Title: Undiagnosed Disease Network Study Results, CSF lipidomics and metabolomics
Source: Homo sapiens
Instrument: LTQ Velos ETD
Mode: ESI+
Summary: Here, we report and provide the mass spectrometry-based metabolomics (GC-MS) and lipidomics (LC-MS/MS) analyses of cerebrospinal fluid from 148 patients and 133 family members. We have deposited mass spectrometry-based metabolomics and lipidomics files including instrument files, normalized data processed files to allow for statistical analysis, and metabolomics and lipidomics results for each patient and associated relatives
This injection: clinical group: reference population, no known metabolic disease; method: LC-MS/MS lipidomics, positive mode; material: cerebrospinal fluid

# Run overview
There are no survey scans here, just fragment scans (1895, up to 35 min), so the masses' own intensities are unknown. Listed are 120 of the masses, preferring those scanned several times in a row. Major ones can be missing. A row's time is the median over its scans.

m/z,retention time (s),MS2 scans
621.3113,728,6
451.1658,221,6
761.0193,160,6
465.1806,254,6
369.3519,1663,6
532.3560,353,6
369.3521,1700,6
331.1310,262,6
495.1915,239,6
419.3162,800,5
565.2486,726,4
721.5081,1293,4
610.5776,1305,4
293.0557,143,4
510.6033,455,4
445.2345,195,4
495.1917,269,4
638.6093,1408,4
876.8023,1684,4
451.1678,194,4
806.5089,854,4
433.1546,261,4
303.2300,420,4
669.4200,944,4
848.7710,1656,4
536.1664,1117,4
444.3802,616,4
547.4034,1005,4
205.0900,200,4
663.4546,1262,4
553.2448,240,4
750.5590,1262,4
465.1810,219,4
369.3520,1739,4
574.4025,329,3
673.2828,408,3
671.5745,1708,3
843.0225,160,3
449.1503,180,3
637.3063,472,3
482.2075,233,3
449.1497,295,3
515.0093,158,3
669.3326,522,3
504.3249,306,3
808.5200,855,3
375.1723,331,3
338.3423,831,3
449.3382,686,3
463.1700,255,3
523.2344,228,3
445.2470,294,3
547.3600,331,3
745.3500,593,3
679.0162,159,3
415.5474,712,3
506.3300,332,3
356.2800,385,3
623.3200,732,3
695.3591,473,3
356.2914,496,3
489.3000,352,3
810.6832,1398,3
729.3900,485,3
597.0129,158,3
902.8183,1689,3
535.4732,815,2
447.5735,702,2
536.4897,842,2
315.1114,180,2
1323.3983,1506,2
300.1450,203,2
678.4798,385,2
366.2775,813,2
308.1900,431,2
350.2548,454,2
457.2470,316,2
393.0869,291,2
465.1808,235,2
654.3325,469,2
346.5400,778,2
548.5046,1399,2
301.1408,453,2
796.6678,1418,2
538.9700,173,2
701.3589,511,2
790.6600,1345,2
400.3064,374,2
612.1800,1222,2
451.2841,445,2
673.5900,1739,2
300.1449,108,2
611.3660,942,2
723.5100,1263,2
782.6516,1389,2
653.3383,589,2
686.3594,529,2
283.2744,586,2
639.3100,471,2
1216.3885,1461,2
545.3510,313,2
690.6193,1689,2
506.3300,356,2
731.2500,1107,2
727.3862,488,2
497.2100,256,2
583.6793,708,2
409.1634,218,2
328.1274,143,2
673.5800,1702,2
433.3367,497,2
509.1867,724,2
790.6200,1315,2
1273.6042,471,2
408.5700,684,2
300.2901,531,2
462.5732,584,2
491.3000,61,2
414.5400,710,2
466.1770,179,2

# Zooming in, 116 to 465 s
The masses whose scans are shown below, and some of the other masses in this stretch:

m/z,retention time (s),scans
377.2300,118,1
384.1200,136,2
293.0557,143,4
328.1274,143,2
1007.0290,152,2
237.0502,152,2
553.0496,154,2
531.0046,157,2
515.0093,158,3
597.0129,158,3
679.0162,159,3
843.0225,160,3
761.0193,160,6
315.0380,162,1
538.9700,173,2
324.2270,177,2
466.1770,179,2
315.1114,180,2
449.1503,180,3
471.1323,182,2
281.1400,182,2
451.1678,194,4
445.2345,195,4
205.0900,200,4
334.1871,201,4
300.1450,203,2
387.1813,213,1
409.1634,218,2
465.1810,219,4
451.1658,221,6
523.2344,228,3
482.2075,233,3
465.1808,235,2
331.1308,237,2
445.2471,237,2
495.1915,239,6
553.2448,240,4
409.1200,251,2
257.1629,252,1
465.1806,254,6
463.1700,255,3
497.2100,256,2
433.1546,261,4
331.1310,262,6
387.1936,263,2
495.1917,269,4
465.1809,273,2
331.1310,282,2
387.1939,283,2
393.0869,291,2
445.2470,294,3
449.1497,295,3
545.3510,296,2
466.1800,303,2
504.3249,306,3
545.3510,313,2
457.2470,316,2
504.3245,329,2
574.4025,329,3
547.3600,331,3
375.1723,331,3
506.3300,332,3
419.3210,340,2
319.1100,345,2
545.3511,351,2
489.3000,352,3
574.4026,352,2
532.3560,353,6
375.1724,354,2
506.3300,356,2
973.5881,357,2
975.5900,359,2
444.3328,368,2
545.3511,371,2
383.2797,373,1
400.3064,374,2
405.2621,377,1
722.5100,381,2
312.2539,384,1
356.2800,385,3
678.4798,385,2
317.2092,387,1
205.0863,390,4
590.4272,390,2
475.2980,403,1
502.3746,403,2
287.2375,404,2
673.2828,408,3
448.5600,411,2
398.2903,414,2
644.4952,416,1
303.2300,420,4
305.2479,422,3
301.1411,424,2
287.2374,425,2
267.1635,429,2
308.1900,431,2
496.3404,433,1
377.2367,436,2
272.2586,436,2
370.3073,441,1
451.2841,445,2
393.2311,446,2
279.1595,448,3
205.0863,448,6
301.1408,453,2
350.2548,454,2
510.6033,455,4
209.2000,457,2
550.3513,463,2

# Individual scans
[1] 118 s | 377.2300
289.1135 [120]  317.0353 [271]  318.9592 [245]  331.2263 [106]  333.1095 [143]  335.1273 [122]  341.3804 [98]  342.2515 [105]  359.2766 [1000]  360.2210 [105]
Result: Best ion formula, uncertain: C20H34NaO5+. A better scan would help confirm this. Much of the strong signal is not assigned to this ion.

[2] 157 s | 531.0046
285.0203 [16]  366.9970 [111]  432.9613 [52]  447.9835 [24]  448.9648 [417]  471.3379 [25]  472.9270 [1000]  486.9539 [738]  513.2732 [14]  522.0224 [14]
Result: Likely inorganic or metal-containing ion. A better scan would help confirm this.

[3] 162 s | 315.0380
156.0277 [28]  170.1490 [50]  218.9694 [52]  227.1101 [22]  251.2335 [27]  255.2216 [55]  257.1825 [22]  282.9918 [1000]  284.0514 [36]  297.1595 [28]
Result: Best ion formula, uncertain: C7H18NaO8P2+. A better scan would help confirm this.

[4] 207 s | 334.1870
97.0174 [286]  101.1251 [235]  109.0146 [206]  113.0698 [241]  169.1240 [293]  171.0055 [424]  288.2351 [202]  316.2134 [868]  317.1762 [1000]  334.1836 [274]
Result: Composition C15H28NO7+; not identified further. A better scan would help confirm this. Much of the strong signal is not assigned to this ion.

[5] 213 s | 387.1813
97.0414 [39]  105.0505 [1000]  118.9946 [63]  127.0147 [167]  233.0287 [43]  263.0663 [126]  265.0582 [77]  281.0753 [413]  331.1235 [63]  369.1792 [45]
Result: Best ion formula, uncertain: C22H27O6+. A better scan would help confirm this. Much of the strong signal is not assigned to this ion.

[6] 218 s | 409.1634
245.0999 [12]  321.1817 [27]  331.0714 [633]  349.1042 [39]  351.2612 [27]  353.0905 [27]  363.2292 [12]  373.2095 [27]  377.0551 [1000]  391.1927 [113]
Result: Best ion formula, uncertain: C22H26NaO6+. Another ion of the same compound would help confirm this. Much of the strong signal is not assigned to this ion.

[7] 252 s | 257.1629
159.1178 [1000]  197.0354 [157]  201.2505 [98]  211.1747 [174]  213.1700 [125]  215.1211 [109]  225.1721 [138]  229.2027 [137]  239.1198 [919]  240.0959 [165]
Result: Best ion formula, uncertain: C14H22N2NaO+. Another ion of the same compound would help confirm this.

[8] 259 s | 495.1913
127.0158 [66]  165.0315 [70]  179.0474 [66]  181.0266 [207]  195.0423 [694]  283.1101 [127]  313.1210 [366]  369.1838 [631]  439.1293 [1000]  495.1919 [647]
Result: Mass differences fit C4H8 to 439.1293. Formula candidates: C21H37O9P2+, score 0.21. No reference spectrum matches.

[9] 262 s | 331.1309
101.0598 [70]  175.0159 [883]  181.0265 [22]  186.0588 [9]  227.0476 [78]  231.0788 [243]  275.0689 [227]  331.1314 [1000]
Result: Best ion formula, uncertain: C15H24O6P+.
Annotated peaks: 331.1314: C15H24O6P+ precursor | 275.0689: C11H16O6P+ | 231.0788: C10H16O4P+ | 227.0476: C10H12O4P+ | 175.0159: C6H8O4P+ | 101.0598: C5H9O2+
Candidates for C15H23O6P [M+H]+, with the chance of each: CCCCOP(=O)(OCC1(CO)COC1)Oc1ccccc1 (in silico), p=15% | not listed, p=85%

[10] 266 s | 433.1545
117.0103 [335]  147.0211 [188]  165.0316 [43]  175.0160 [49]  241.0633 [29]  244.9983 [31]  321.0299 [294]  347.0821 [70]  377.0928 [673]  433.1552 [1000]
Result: Best ion formula, uncertain: C19H31O7P2+.
Annotated peaks: 433.1552: C19H31O7P2+ precursor | 377.0928: C15H23O7P2+ | 347.0821: C14H21O6P2+ | 321.0299: C11H15O7P2+ | 244.9983: C5H11O7P2+ | 241.0633: C11H14O4P+ | 175.0160: C6H8O4P+ | 165.0316: C5H10O4P+ | 147.0211: C5H8O3P+
Candidates for C19H30O7P2 [M+H]+, with the chance of each: CC(C)(C)c1ccc(OP2(=O)OCC3(COP(=O)(O)C3)CO2)c(C(C)(C)C)c1 (in silico), p=16% | not listed, p=84%

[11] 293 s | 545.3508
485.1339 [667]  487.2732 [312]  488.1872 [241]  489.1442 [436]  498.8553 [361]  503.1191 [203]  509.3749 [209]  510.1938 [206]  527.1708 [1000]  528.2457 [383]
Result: Best ion formula, uncertain: C31H50N2O4P+. Another ion of the same compound would help confirm this. Much of the strong signal is not assigned to this ion.

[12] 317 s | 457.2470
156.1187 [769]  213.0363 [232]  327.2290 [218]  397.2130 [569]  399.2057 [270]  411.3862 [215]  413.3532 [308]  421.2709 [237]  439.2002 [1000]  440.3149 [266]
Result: Mass differences fit HCl to 421.2709. No confident formula. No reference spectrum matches.

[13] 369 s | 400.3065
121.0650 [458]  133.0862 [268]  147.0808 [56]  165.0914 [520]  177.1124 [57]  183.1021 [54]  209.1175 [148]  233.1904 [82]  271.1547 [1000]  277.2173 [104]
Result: Tentatively Triton X-45(n=4), CC(C)(C)CC(C)(C)c1ccc(OCCOCCOCCOCCO)cc1 (C22H38O5, [M+NH4]+).
Annotated peaks: 271.1547: C14H23O5+ | 209.1175: C12H17O3+ | 183.1021: C10H15O3+ | 165.0914: C10H13O2+ | 147.0808: C10H11O+ | 121.0650: C8H9O+
Candidates for C22H38O5 [M+NH4]+, with the chance of each: Triton X-45(n=4), CC(C)(C)CC(C)(C)c1ccc(OCCOCCOCCOCCO)cc1, p=62% | CCCCCC(C)(C)c1ccc(OCCOCCOCCOCCO)cc1, p=4% | not listed, p=34%

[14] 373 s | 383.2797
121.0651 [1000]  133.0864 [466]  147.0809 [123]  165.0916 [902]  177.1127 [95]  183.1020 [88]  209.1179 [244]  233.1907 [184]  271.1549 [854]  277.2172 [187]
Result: Appears at about the same time as scan 13, and together they fit one molecule, C22H38O5, as [M+NH4]+ there and [M+H]+ here. [M+H]+ of C22H38O5, probably Triton X-45(n=4), CC(C)(C)CC(C)(C)c1ccc(OCCOCCOCCOCCO)cc1.
Annotated peaks: 277.2172: C18H29O2+ (piece *CCOCCOc1ccc(C(C)(C)CC(C)(C)C)cc1) | 271.1549: C14H23O5+ (piece *c1ccc(OCCOCCOCCOCCO)cc1) | 233.1907: C16H25O+ (piece *CCOc1ccc(C(C)(C)CC(C)(C)C)cc1) | 209.1179: C12H17O3+ | 183.1020: C10H15O3+ | 165.0916: C10H13O2+ | 147.0809: C10H11O+ | 121.0651: C8H9O+
Candidates for C22H38O5 [M+H]+, with the chance of each: Triton X-45(n=4), CC(C)(C)CC(C)(C)c1ccc(OCCOCCOCCOCCO)cc1, p=75% | not listed, p=25%

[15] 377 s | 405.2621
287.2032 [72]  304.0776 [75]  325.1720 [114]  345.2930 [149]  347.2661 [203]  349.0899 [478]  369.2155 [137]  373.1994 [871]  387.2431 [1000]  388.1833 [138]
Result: Elutes with scan 14, and together they fit one molecule, C22H38O5, as [M+H]+ there and [M+Na]+ here. That would make the ion C22H38NaO5+.

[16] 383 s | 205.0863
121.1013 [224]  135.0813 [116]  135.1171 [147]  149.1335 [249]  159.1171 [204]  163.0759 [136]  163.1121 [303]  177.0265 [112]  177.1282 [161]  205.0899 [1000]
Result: Best ion formula, uncertain: C12H13O3+. A better scan would help confirm this.

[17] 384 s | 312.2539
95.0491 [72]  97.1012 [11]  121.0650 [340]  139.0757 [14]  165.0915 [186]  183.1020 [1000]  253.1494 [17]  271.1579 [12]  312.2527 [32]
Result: Tentatively NP-40, CC(C)(C)CC(C)(C)c1ccc(OCCOCCO)cc1 (C18H30O3, [M+NH4]+).
Annotated peaks: 312.2527: C18H34NO3+ precursor | 183.1020: C10H15O3+ | 165.0915: C10H13O2+ | 121.0650: C8H9O+ | 95.0491: C6H7O+
Candidates for C18H30O3 [M+NH4]+, with the chance of each: NP-40, CC(C)(C)CC(C)(C)c1ccc(OCCOCCO)cc1, p=55% | not listed, p=45%

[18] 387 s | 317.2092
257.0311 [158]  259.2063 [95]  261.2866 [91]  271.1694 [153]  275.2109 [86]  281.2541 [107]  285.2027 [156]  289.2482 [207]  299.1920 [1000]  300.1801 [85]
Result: Appears at about the same time as scan 17, and the two masses fit one molecule, C18H30O3, as [M+NH4]+ there and [M+Na]+ here. The ion is then C18H30NaO3+.

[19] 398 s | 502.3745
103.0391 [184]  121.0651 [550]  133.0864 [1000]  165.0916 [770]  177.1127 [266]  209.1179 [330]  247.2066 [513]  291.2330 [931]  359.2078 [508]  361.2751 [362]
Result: Tentatively CCCCCCCCCc1ccc(OCCOCCOCCOCCOCCOCCO)cc1 or a related isomer (C27H48O7, [M+NH4]+). Likely class: Benzene and substituted derivatives.
Annotated peaks: 359.2078: C18H31O7+ | 247.2066: C17H27O+ | 209.1179: C12H17O3+ | 165.0916: C10H13O2+ | 121.0651: C8H9O+ | 103.0391: C4H7O3+
Candidates for C27H48O7 [M+NH4]+, with the chance of each: CCCCCCCCCc1ccc(OCCOCCOCCOCCOCCOCCO)cc1, p=37% | CCCCCCC(C)(C)c1ccc(OCCOCCOCCOCCOCCOCCO)cc1, p=29% | CCC(C)CCC(CC)c1ccc(OCCOCCOCCOCCOCCOCCO)cc1, p=4% | not listed, p=30%

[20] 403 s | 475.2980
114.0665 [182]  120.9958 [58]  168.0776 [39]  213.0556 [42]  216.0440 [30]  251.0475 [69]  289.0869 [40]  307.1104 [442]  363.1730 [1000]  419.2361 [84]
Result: Tentatively bis(2,4-ditert-butylphenyl) hydrogen phosphate, CC(C)(C)c1ccc(OP(=O)(O)Oc2ccc(C(C)(C)C)cc2C(C)(C)C)c(C(C)(C)C)c1 (C28H43O4P, [M+H]+).
Annotated peaks: 419.2361: C24H36O4P+ | 363.1730: C20H28O4P+ | 307.1104: C16H20O4P+
Candidates for C28H43O4P [M+H]+, with the chance of each: bis(2,4-ditert-butylphenyl) hydrogen phosphate, CC(C)(C)c1ccc(OP(=O)(O)Oc2ccc(C(C)(C)C)cc2C(C)(C)C)c(C(C)(C)C)c1, p=57% | not listed, p=43%

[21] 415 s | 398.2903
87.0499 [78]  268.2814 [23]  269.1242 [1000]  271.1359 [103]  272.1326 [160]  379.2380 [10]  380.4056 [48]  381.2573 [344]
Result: Composition C22H40NO5+; not identified further. A better scan would help confirm this.

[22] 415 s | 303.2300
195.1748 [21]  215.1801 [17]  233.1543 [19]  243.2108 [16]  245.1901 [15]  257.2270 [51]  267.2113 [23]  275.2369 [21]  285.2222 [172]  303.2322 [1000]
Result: Best ion formula, uncertain: C20H31O2+.
Annotated peaks: 303.2322: C20H31O2+ precursor | 285.2222: C20H29O+ | 275.2369: C19H31O+ | 267.2113: C20H27+ | 257.2270: C19H29+ | 245.1901: C17H25O+ | 243.2108: C18H27+ | 233.1543: C15H21O2+ | 215.1801: C16H23+ | 195.1748: C13H23O+

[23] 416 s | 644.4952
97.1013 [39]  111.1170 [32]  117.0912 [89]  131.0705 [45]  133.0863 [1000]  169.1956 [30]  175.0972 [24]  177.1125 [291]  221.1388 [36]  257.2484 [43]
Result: Tentatively CCCCCCCCCCCCOCCOCCOCCOCCOCCOCCOCCOCCOCCOCCO or a related isomer (C32H66O11, [M+NH4]+).
Annotated peaks: 257.2484: C16H33O2+ | 177.1125: C8H17O4+ | 133.0863: C6H13O3+ | 131.0705: C6H11O3+ | 117.0912: C6H13O2+

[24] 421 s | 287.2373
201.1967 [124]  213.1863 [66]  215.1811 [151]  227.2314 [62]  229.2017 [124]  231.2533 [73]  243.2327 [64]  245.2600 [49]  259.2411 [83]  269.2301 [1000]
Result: Best ion formula, uncertain: C20H31O+.

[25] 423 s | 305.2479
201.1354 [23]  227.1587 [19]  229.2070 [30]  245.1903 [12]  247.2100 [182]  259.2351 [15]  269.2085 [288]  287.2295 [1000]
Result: Composition C20H33O2+; not identified further. A better scan would help confirm this. Much of the strong signal is not assigned to this ion.

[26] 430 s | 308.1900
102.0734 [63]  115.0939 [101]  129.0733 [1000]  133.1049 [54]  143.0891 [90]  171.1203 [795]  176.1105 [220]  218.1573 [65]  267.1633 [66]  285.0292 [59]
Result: Formula candidates: C14H30NO4S+, score 0.79. Top candidate: [M+H]+ of C14H29NO4S. Under C14H30NO4S+: fragments: 267.1633 C12H27O4S+, 218.1573 C11H24NOS+, 176.1105 C8H18NOS+, 171.1203 C10H19S+, 143.0891 C8H15S+, 133.1049 C7H17S+, 129.0733 C7H13S+. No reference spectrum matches.

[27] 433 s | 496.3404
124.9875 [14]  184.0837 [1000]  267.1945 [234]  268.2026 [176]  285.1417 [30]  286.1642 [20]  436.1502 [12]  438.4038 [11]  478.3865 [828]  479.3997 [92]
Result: Best ion formula, uncertain: C24H51NO7P+. A better scan would help confirm this. Much of the strong signal is not assigned to this ion.

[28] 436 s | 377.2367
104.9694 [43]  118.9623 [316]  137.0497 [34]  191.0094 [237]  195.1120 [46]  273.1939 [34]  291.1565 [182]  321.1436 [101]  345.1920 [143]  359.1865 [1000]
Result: Composition C19H37O5S+; not identified further. A better scan would help confirm this. Much of the strong signal is not assigned to this ion.

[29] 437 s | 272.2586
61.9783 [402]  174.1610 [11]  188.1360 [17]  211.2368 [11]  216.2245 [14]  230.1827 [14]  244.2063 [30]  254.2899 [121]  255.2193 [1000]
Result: Composition C16H34NO2+; not identified further.

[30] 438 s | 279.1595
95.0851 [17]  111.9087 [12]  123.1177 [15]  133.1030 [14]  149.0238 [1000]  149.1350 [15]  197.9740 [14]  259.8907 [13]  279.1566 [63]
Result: Tentatively Dibutyl phthalate, CCCCOC(=O)c1ccccc1C(=O)OCCCC or a related isomer (C16H22O4, [M+H]+).
Annotated peaks: 279.1566: C16H23O4+ precursor | 149.0238: C8H5O3+

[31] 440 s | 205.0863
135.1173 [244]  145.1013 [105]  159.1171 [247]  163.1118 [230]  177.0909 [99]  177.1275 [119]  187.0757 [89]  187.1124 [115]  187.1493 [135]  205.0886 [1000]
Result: Best ion formula, uncertain: C12H13O3+. A better scan would help confirm this.

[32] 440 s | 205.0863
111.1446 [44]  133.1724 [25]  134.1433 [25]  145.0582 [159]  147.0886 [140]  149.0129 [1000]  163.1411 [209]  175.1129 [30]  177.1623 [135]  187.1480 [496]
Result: Best ion formula, uncertain: C12H13O3+. A better scan would help confirm this. Much of the strong signal is not assigned to this ion.

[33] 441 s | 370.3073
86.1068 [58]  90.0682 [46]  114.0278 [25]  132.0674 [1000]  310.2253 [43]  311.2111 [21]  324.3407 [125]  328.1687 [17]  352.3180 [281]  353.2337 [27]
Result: Likely formula C20H39N3O3 ([M+H]+, ion C20H40N3O3+). Likely class: Carboxylic acids and derivatives. A better scan would help confirm this.

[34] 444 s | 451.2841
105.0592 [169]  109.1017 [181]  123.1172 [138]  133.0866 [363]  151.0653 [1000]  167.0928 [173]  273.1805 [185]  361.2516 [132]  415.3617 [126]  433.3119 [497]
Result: Fragments with one fitting formula: 123.1172 C9H15+, 109.1017 C8H13+. No confident formula. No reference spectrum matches.

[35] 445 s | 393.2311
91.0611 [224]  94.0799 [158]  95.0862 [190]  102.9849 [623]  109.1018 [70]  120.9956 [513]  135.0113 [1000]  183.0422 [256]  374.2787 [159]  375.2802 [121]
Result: Fragments with one fitting formula: 109.1018 C8H13+, 95.0862 C7H11+. No confident formula. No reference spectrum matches.

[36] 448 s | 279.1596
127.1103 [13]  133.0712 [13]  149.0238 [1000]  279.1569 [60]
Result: Likely formula C16H22O4 ([M+H]+, ion C16H23O4+).
Annotated peaks: 279.1569: C16H23O4+ precursor | 149.0238: C8H5O3+
Candidates for C16H22O4 [M+H]+, with the chance of each: Dibutyl phthalate, CCCCOC(=O)c1ccccc1C(=O)OCCCC, p=30% | Diisobutyl phthalate, CC(C)COC(=O)c1ccccc1C(=O)OCC(C)C, p=5% | Octyl hydrogen phthalate, CCCCCCCCOC(=O)c1ccccc1C(=O)O, p=5% | not listed, p=60%

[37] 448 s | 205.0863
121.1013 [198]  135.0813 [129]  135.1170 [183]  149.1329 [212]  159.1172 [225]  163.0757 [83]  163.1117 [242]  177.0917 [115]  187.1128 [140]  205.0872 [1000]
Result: Best ion formula, uncertain: C12H13O3+. A better scan would help confirm this.

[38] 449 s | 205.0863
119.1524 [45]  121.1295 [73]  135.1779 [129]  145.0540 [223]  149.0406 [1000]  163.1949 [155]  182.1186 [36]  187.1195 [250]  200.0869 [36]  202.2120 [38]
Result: Best ion formula, uncertain: C12H13O3+. A better scan would help confirm this. Much of the strong signal is not assigned to this ion.

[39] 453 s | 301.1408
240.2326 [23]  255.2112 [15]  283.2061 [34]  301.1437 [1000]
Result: Composition C16H22NaO4+; not identified further. Another ion of the same compound would help confirm this.

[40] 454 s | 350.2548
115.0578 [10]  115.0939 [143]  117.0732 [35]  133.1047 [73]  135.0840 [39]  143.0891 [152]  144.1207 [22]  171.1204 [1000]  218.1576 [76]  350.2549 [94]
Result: Formula candidates: C18H40NOS2+, score 0.14. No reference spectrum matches.

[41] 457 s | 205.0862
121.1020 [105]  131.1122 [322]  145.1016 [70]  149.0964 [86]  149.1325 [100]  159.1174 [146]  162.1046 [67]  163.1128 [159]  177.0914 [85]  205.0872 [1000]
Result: Best ion formula, uncertain: C12H13O3+. A better scan would help confirm this.

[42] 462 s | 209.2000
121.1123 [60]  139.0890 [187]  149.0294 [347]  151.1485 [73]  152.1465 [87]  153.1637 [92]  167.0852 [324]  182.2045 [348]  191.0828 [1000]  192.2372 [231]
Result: Fragments with one fitting formula: 153.1637 C11H21+, 151.1485 C11H19+. No confident formula. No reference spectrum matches.

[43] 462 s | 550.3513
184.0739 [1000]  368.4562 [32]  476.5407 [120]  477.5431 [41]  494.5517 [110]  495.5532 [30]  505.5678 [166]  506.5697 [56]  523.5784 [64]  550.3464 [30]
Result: Likely formula C27H52NO8P ([M+H]+, ion C27H53NO8P+). Likely class: Glycerophospholipids.
Annotated peaks: 550.3464: C27H53NO8P+ precursor | 184.0739: C5H15NO4P+

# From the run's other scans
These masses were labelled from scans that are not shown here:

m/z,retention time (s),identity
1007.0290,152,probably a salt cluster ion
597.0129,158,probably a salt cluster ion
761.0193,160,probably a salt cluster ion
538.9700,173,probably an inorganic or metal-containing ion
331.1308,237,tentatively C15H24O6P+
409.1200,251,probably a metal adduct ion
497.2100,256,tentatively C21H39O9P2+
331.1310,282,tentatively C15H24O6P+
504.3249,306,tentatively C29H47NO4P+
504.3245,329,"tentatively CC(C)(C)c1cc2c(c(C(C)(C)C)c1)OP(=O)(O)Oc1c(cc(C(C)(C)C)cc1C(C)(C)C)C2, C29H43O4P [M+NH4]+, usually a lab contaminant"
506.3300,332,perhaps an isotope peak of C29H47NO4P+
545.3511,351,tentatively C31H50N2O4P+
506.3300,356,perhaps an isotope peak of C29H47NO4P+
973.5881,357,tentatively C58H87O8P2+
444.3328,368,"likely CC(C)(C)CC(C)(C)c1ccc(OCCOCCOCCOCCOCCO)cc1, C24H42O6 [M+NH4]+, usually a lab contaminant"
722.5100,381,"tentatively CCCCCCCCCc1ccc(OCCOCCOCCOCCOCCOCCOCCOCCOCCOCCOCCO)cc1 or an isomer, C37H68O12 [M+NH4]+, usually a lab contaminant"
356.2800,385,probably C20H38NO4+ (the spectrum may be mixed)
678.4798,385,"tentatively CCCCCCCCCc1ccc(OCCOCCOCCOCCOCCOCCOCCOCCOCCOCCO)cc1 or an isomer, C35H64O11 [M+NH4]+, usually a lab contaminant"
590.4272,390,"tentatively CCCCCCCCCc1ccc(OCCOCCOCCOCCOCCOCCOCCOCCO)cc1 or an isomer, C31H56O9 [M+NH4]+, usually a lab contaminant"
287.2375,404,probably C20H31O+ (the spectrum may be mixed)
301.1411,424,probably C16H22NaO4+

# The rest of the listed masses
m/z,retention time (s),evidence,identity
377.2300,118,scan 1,tentatively C20H34NaO5+ (the spectrum may be mixed)
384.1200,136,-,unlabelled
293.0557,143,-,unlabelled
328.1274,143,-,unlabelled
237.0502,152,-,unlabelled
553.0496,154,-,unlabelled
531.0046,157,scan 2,probably an inorganic or metal-containing ion
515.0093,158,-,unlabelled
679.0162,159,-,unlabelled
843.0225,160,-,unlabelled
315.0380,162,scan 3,tentatively C7H18NaO8P2+
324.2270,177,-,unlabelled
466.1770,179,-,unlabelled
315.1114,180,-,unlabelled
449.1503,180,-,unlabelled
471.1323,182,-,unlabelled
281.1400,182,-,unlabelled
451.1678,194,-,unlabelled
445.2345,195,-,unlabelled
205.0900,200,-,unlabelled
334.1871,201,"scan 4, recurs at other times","probably C15H28NO7+ (the spectrum may be mixed) (perhaps background, or a peak's tail)"
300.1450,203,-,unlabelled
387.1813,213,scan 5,tentatively C22H27O6+ (the spectrum may be mixed)
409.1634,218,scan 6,tentatively C22H26NaO6+ (the spectrum may be mixed)
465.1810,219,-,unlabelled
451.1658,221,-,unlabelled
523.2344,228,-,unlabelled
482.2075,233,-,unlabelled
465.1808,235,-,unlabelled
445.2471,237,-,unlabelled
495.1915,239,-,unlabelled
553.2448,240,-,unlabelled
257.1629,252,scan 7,tentatively C14H22N2NaO+
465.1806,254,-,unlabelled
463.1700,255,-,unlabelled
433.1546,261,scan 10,tentatively C19H31O7P2+
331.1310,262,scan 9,tentatively C15H24O6P+
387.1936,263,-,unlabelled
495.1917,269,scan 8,unlabelled
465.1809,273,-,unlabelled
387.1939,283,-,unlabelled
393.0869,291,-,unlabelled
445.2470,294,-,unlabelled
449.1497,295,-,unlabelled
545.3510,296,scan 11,tentatively C31H50N2O4P+ (the spectrum may be mixed)
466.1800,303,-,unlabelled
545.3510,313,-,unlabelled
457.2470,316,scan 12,unlabelled
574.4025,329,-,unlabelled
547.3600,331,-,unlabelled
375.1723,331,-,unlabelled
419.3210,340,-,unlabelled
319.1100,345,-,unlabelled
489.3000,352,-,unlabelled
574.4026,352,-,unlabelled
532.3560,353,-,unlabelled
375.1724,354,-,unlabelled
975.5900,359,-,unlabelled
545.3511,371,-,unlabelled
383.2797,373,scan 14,"likely Triton X-45(n=4), C22H38O5 [M+H]+, usually a lab contaminant"
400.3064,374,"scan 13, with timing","probably [M+NH4]+ of the molecule that gives 383.2797 (likely Triton X-45(n=4)), usually a lab contaminant"
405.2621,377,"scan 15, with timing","probably [M+Na]+ of the molecule that gives 383.2797 (likely Triton X-45(n=4)), usually a lab contaminant"
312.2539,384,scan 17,"tentatively NP-40, C18H30O3 [M+NH4]+, usually a lab contaminant"
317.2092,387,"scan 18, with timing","probably [M+Na]+ of the molecule that gives 312.2539 (tentatively NP-40), usually a lab contaminant"
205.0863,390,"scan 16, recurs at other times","tentatively C12H13O3+ (perhaps background, or a peak's tail)"
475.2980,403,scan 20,"tentatively bis(2,4-ditert-butylphenyl) hydrogen phosphate, C28H43O4P [M+H]+, usually a lab contaminant"
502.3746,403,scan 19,"tentatively CCCCCCCCCc1ccc(OCCOCCOCCOCCOCCOCCO)cc1 or an isomer, C27H48O7 [M+NH4]+, usually a lab contaminant"
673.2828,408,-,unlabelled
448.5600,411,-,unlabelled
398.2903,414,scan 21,probably C22H40NO5+
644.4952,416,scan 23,"tentatively CCCCCCCCCCCCOCCOCCOCCOCCOCCOCCOCCOCCOCCOCCO or an isomer, C32H66O11 [M+NH4]+, usually a lab contaminant"
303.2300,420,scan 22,tentatively C20H31O2+
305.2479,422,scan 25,probably C20H33O2+ (the spectrum may be mixed)
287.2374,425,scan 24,tentatively C20H31O+
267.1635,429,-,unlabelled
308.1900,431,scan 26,unlabelled
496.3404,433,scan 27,tentatively C24H51NO7P+ (the spectrum may be mixed)
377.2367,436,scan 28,probably C19H37O5S+ (the spectrum may be mixed)
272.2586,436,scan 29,probably C16H34NO2+
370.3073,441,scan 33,probably C20H39N3O3 [M+H]+
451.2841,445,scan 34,unlabelled
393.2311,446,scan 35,unlabelled
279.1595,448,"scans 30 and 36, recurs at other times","tentatively Dibutyl phthalate or an isomer, C16H22O4 [M+H]+, usually a lab contaminant (perhaps background, or a peak's tail)"
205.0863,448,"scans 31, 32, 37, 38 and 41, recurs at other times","tentatively C12H13O3+ (perhaps background, or a peak's tail)"
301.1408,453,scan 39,probably C16H22NaO4+
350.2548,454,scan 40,unlabelled
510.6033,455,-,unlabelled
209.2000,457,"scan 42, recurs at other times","unlabelled (perhaps background, or a peak's tail)"
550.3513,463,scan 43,probably C27H52NO8P [M+H]+

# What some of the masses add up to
- At 373 s, 3 masses probably come from one molecule, likely Triton X-45(n=4) (C22H38O5), usually a lab contaminant: 383.2797 [M+H]+, 405.2621 [M+Na]+ and 400.3064 [M+NH4]+.
- At 384 s, 2 masses probably come from one molecule, tentatively NP-40 (C18H30O3), usually a lab contaminant: 312.2539 [M+NH4]+ and 317.2092 [M+Na]+.